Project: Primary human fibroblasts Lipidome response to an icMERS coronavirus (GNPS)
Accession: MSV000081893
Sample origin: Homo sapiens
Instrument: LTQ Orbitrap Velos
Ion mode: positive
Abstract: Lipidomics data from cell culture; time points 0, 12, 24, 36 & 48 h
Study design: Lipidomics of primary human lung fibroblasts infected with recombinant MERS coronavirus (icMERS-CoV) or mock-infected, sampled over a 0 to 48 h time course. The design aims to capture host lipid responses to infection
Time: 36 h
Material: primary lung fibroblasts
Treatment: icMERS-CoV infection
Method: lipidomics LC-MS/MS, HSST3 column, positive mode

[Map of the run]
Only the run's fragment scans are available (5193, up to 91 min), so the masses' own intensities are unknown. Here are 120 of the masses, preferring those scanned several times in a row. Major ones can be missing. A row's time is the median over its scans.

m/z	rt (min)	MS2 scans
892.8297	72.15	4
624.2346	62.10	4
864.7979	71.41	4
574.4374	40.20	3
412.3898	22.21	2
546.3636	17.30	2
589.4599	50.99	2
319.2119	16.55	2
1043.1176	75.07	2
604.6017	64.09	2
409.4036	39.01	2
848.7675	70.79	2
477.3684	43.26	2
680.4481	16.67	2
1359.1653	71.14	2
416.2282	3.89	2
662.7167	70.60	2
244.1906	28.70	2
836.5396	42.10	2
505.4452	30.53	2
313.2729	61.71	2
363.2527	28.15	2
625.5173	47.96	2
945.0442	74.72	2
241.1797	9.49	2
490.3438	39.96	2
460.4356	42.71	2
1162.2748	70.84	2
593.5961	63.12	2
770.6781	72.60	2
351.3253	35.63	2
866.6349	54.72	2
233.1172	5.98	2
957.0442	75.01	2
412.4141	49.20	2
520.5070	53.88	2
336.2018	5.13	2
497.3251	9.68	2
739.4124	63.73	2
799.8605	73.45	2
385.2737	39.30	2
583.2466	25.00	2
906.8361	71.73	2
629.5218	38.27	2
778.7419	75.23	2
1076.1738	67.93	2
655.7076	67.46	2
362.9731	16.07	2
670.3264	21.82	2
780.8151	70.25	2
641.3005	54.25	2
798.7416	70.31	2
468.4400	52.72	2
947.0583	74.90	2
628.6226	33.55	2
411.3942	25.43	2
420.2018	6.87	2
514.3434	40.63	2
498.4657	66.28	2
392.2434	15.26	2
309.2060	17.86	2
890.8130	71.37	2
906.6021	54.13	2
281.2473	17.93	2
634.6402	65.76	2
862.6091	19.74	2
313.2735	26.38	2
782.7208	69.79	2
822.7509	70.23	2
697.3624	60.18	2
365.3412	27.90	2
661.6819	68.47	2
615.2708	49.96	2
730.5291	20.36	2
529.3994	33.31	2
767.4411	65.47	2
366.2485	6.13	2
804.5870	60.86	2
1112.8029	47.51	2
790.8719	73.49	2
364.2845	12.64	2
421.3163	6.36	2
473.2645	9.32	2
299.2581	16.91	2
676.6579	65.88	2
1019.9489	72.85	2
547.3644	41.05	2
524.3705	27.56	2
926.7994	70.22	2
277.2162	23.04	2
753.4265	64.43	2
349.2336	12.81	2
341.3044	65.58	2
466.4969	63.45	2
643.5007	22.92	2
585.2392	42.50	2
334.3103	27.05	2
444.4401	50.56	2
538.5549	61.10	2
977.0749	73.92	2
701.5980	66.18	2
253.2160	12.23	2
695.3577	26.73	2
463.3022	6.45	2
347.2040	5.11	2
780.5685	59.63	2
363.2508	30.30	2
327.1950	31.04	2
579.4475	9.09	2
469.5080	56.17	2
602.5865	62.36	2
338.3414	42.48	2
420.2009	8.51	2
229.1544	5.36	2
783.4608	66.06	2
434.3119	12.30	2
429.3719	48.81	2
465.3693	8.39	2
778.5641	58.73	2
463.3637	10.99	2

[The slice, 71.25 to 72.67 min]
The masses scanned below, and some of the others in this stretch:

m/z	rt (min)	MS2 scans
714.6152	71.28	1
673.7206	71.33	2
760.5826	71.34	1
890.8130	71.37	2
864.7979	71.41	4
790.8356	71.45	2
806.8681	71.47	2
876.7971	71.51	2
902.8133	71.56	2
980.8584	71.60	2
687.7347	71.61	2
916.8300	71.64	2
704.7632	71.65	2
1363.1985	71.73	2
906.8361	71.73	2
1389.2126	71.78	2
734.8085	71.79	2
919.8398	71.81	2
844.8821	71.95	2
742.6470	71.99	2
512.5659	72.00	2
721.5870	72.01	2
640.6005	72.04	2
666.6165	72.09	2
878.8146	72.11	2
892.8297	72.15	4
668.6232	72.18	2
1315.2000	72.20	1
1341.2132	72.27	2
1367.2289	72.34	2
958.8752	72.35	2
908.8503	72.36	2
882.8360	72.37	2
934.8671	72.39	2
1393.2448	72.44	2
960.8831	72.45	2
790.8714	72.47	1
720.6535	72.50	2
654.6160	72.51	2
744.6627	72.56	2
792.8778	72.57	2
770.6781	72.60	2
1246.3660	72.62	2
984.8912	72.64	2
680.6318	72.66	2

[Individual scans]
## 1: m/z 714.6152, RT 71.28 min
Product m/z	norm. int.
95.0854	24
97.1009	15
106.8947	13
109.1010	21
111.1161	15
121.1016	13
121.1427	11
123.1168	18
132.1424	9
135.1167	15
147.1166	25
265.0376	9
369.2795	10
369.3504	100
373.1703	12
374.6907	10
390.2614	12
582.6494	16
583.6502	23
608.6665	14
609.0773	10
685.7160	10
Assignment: Lipid: CE 22:6 (C49H76O2, [M+NH4]+).
Assigned peaks:
  369.3504 C27H45+
  369.2795 C25H37O2+
  147.1166 C11H15+
  135.1167 C10H15+
  123.1168 C9H15+
  121.1016 C9H13+
  111.1161 C8H15+
  109.1010 C8H13+
  97.1009 C7H13+
  95.0854 C7H11+

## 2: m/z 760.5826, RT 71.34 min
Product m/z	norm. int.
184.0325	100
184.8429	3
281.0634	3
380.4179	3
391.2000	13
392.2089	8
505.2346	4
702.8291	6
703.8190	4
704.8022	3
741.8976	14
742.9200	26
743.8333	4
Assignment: The ion is C42H83NO8P+.

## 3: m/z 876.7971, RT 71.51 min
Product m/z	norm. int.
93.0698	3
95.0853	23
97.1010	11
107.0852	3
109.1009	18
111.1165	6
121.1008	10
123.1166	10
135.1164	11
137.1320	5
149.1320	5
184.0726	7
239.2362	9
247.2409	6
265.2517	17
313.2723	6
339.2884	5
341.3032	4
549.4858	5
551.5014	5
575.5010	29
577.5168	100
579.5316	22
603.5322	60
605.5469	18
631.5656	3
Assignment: Level 3: TG 52:2 | C55H102O6 | [M+NH4]+.
Assigned peaks:
  605.5469 C39H73O4+
  603.5322 C39H71O4+
  579.5316 C37H71O4+
  577.5168 C37H69O4+
  575.5010 C37H67O4+
  551.5014 C35H67O4+
  549.4858 C35H65O4+
  341.3032 C21H41O3+
  339.2884 C21H39O3+
  313.2723 C19H37O3+
  265.2517 C18H33O+
  247.2409 C18H31+
  239.2362 C16H31O+
  149.1320 C11H17+
  137.1320 C10H17+
  135.1164 C10H15+
  123.1166 C9H15+
  121.1008 C9H13+
  111.1165 C8H15+
  109.1009 C8H13+
  97.1010 C7H13+
  95.0853 C7H11+

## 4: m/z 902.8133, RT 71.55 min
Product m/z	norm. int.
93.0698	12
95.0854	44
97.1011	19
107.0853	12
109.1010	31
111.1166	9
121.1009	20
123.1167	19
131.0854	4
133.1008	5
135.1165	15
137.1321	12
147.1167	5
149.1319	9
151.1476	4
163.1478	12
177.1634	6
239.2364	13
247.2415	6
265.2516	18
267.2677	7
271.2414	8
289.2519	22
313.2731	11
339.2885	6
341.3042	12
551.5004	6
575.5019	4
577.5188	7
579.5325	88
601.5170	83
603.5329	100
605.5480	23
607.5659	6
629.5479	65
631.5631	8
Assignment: [M+NH4]+ of TG 54:3, C57H104O6 (rule-based lipid annotation). Only the total of carbons and double bonds is known.
Assigned peaks:
  631.5631 C41H75O4+
  629.5479 C41H73O4+
  607.5659 C39H75O4+
  605.5480 C39H73O4+
  603.5329 C39H71O4+
  601.5170 C39H69O4+
  579.5325 C37H71O4+
  577.5188 C37H69O4+
  575.5019 C37H67O4+
  551.5004 C35H67O4+
  341.3042 C21H41O3+
  339.2885 C21H39O3+
  313.2731 C19H37O3+
  289.2519 C20H33O+
  271.2414 C20H31+
  267.2677 C18H35O+
  265.2516 C18H33O+
  247.2415 C18H31+
  239.2364 C16H31O+
  177.1634 C13H21+
  163.1478 C12H19+
  151.1476 C11H19+
  149.1319 C11H17+
  147.1167 C11H15+
  137.1321 C10H17+
  135.1165 C10H15+
  133.1008 C10H13+
  131.0854 C10H11+
  123.1167 C9H15+
  121.1009 C9H13+
  111.1166 C8H15+
  109.1010 C8H13+
  107.0853 C8H11+
  97.1011 C7H13+
  95.0854 C7H11+
  93.0698 C7H9+

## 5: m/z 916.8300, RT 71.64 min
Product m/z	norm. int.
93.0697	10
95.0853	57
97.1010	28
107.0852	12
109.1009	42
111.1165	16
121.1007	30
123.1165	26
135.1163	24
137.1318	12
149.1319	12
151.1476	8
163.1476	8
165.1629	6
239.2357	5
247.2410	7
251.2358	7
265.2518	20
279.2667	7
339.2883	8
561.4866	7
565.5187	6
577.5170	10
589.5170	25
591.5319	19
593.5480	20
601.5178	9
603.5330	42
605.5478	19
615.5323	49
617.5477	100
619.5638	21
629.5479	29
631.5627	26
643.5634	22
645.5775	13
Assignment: triacylglycerol; TG 55:3; C58H106O6; [M+NH4]+.
Assigned peaks:
  645.5775 C42H77O4+
  643.5634 C42H75O4+
  631.5627 C41H75O4+
  629.5479 C41H73O4+
  619.5638 C40H75O4+
  617.5477 C40H73O4+
  615.5323 C40H71O4+
  605.5478 C39H73O4+
  603.5330 C39H71O4+
  601.5178 C39H69O4+
  593.5480 C38H73O4+
  591.5319 C38H71O4+
  589.5170 C38H69O4+
  577.5170 C37H69O4+
  565.5187 C36H69O4+
  561.4866 C36H65O4+
  339.2883 C21H39O3+
  279.2667 C19H35O+
  265.2518 C18H33O+
  251.2358 C17H31O+
  247.2410 C18H31+
  239.2357 C16H31O+
  165.1629 C12H21+
  163.1476 C12H19+
  151.1476 C11H19+
  149.1319 C11H17+
  137.1318 C10H17+
  135.1163 C10H15+
  123.1165 C9H15+
  121.1007 C9H13+
  111.1165 C8H15+
  109.1009 C8H13+
  107.0852 C8H11+
  97.1010 C7H13+
  95.0853 C7H11+
  93.0697 C7H9+

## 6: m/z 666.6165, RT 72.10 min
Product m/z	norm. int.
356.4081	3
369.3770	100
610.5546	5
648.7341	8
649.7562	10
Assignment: Tentative composition C45H80NO2+. A better scan would help confirm this.

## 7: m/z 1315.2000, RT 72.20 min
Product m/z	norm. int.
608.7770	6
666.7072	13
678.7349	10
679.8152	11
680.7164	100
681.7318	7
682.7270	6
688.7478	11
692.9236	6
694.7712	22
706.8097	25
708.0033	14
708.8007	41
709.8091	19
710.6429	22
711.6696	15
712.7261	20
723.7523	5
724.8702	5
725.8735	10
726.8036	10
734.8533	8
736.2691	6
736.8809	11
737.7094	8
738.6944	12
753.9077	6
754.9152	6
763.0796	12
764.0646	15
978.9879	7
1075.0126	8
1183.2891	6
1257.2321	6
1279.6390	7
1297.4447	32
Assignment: Tentative composition C90H156NO4+. This ion alone may not settle the call. Much of the strong signal is not assigned to this ion.

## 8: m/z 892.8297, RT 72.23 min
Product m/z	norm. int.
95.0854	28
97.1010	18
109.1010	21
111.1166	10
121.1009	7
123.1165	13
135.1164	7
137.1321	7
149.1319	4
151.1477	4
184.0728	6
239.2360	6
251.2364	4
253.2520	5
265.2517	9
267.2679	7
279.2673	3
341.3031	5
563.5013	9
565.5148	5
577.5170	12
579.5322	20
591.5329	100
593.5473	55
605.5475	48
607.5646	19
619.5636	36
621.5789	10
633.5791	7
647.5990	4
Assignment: [M+NH4]+ of TG 53:1, C56H106O6 (rule-based lipid annotation).
Assigned peaks:
  633.5791 C41H77O4+
  621.5789 C40H77O4+
  619.5636 C40H75O4+
  607.5646 C39H75O4+
  605.5475 C39H73O4+
  593.5473 C38H73O4+
  591.5329 C38H71O4+
  579.5322 C37H71O4+
  577.5170 C37H69O4+
  565.5148 C36H69O4+
  563.5013 C36H67O4+
  341.3031 C21H41O3+
  267.2679 C18H35O+
  265.2517 C18H33O+
  253.2520 C17H33O+
  239.2360 C16H31O+
  149.1319 C11H17+
  137.1321 C10H17+
  135.1164 C10H15+
  123.1165 C9H15+
  121.1009 C9H13+
  111.1166 C8H15+
  109.1010 C8H13+
  97.1010 C7H13+
  95.0854 C7H11+

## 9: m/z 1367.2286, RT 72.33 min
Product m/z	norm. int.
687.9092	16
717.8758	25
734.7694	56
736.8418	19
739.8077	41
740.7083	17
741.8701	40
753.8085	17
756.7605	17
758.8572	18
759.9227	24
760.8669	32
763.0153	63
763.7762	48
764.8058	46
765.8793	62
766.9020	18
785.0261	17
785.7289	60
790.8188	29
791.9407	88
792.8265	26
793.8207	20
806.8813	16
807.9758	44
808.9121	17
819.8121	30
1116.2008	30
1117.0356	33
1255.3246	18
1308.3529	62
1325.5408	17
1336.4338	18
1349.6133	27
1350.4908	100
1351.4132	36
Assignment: Tentative composition C94H160NO4+. This ion alone may not settle the call. Much of the strong signal is not assigned to this ion.

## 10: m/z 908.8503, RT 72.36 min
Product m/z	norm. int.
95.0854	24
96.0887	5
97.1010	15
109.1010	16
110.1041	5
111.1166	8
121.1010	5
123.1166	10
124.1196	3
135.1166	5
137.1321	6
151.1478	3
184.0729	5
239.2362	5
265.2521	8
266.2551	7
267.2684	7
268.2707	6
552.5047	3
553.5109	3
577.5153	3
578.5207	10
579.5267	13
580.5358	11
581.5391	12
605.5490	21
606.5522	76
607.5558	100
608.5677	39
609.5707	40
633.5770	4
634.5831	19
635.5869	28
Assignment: Low-mass fragments fit 137.1321 C10H17+, 123.1166 C9H15+, 121.1010 C9H13+, 111.1166 C8H15+, 109.1010 C8H13+, 97.1010 C7H13+, 95.0854 C7H11+. No formula scored well. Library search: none.

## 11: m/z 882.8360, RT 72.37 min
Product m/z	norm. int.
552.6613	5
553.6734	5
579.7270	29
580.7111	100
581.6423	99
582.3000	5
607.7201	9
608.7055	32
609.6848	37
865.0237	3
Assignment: Tentative composition C55H110NO6+. What was isolated is the M+2 isotope of that ion.

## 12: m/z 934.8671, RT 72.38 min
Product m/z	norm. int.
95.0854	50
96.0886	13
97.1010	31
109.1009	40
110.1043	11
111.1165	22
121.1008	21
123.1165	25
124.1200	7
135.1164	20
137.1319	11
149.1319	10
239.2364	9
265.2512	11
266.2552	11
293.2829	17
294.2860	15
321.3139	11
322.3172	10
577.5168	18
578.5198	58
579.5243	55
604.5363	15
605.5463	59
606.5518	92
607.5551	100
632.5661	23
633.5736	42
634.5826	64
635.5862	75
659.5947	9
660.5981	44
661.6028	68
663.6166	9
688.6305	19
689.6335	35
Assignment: Tentative composition C59H114NO6+. What was isolated is the M+2 isotope of that ion. (p = 0.69)

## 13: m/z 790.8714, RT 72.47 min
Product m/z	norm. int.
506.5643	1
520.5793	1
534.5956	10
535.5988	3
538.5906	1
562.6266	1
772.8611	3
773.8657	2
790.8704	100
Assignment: Tentatively N,N-dioctadecyloctadecan-1-amine oxide, CCCCCCCCCCCCCCCCCC[N+]([O-])(CCCCCCCCCCCCCCCCCC)CCCCCCCCCCCCCCCCCC or a related isomer (C54H111NO, [M+H]+). (p = 0.60).
Assigned peaks:
  790.8704 precursor
  772.8611 C54H110N+ (loss of H2O)
  562.6266 C39H80N+
  538.5906 C36H76NO+
  534.5956 C37H76N+
  520.5793 C36H74N+
  506.5643 C35H72N+

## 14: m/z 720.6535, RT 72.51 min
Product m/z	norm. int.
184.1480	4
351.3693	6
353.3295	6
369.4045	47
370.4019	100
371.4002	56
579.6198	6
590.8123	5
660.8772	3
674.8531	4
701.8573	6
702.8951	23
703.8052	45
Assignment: Tentative composition C45H86NO5+. A better scan would help confirm this.

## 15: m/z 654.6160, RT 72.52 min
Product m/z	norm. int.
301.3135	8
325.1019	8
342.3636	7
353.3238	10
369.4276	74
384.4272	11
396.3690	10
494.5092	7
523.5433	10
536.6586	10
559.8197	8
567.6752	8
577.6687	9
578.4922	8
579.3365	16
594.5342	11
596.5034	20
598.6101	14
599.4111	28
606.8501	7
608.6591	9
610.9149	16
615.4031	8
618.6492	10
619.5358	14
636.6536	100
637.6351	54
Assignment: Tentative composition C44H80NO2+. A better scan would help confirm this.

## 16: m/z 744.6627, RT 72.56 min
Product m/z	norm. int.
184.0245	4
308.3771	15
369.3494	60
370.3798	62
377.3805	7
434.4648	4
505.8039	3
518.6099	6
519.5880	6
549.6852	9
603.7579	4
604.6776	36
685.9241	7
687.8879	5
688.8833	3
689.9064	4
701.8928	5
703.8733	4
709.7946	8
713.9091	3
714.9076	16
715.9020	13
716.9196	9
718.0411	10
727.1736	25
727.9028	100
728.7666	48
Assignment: Level 3: CE 24:5 | C51H82O2 | [M+NH4]+.
Assigned peaks:
  519.5880 C37H75+
  369.3494 C27H45+

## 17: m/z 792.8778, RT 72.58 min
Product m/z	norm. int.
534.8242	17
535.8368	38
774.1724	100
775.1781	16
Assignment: Tentative composition C54H112NO+. What was isolated is the M+2 isotope of that ion.

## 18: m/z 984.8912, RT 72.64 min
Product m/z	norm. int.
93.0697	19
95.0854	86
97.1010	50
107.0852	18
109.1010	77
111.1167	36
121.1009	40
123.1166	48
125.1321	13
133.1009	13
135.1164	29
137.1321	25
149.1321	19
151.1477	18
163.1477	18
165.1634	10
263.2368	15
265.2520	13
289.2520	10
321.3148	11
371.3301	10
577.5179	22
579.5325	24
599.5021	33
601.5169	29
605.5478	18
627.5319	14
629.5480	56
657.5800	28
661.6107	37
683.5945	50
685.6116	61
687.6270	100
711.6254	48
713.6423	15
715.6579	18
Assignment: Lipid: TG 60:4 (C63H114O6, [M+NH4]+).
Assigned peaks:
  715.6579 C47H87O4+
  713.6423 C47H85O4+
  711.6254 C47H83O4+
  687.6270 C45H83O4+
  685.6116 C45H81O4+
  683.5945 C45H79O4+
  661.6107 C43H81O4+
  657.5800 C43H77O4+
  629.5480 C41H73O4+
  627.5319 C41H71O4+
  605.5478 C39H73O4+
  601.5169 C39H69O4+
  599.5021 C39H67O4+
  579.5325 C37H71O4+
  577.5179 C37H69O4+
  371.3301 C26H43O+
  321.3148 C22H41O+
  289.2520 C20H33O+
  265.2520 C18H33O+
  263.2368 C18H31O+
  165.1634 C12H21+
  163.1477 C12H19+
  151.1477 C11H19+
  149.1321 C11H17+
  137.1321 C10H17+
  135.1164 C10H15+
  133.1009 C10H13+
  125.1321 C9H17+
  123.1166 C9H15+
  121.1009 C9H13+
  111.1167 C8H15+
  109.1010 C8H13+
  107.0852 C8H11+
  97.1010 C7H13+
  95.0854 C7H11+
  93.0697 C7H9+

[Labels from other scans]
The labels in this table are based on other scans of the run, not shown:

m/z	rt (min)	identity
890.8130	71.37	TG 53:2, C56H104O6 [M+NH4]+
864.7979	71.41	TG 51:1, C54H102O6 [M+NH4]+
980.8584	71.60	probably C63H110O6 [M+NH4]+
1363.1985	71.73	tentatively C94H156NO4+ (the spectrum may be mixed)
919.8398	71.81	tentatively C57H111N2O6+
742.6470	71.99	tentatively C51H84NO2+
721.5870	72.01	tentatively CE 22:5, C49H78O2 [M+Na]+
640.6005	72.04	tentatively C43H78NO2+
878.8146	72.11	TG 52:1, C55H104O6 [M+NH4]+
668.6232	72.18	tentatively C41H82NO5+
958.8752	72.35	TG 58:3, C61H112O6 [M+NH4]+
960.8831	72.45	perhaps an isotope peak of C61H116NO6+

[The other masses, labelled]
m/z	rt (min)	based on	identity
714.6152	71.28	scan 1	CE 22:6, C49H76O2 [M+NH4]+
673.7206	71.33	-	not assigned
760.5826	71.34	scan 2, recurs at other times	probably C42H83NO8P+ (perhaps background, or a peak's tail)
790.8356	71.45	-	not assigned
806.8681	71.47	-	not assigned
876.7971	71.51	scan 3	TG 52:2, C55H102O6 [M+NH4]+
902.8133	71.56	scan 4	TG 54:3, C57H104O6 [M+NH4]+
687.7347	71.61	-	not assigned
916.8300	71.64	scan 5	TG 55:3, C58H106O6 [M+NH4]+
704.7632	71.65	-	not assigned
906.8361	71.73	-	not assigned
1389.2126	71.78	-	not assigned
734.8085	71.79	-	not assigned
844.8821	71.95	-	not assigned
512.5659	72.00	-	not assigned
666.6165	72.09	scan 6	tentatively C45H80NO2+
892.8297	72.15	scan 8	TG 53:1, C56H106O6 [M+NH4]+
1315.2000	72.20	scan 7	tentatively C90H156NO4+ (the spectrum may be mixed)
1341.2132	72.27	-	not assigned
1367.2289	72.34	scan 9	tentatively C94H160NO4+ (the spectrum may be mixed)
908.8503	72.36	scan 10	not assigned
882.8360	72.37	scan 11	perhaps an isotope peak of C55H110NO6+
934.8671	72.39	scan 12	perhaps an isotope peak of C59H114NO6+
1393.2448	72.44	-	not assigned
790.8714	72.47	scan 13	tentatively N,N-dioctadecyloctadecan-1-amine oxide or an isomer, C54H111NO [M+H]+, usually a lab contaminant
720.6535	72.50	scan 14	tentatively C45H86NO5+
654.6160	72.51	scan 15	tentatively C44H80NO2+
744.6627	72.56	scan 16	CE 24:5, C51H82O2 [M+NH4]+
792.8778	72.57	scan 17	perhaps an isotope peak of C54H112NO+
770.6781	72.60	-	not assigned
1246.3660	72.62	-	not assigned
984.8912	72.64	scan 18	TG 60:4, C63H114O6 [M+NH4]+
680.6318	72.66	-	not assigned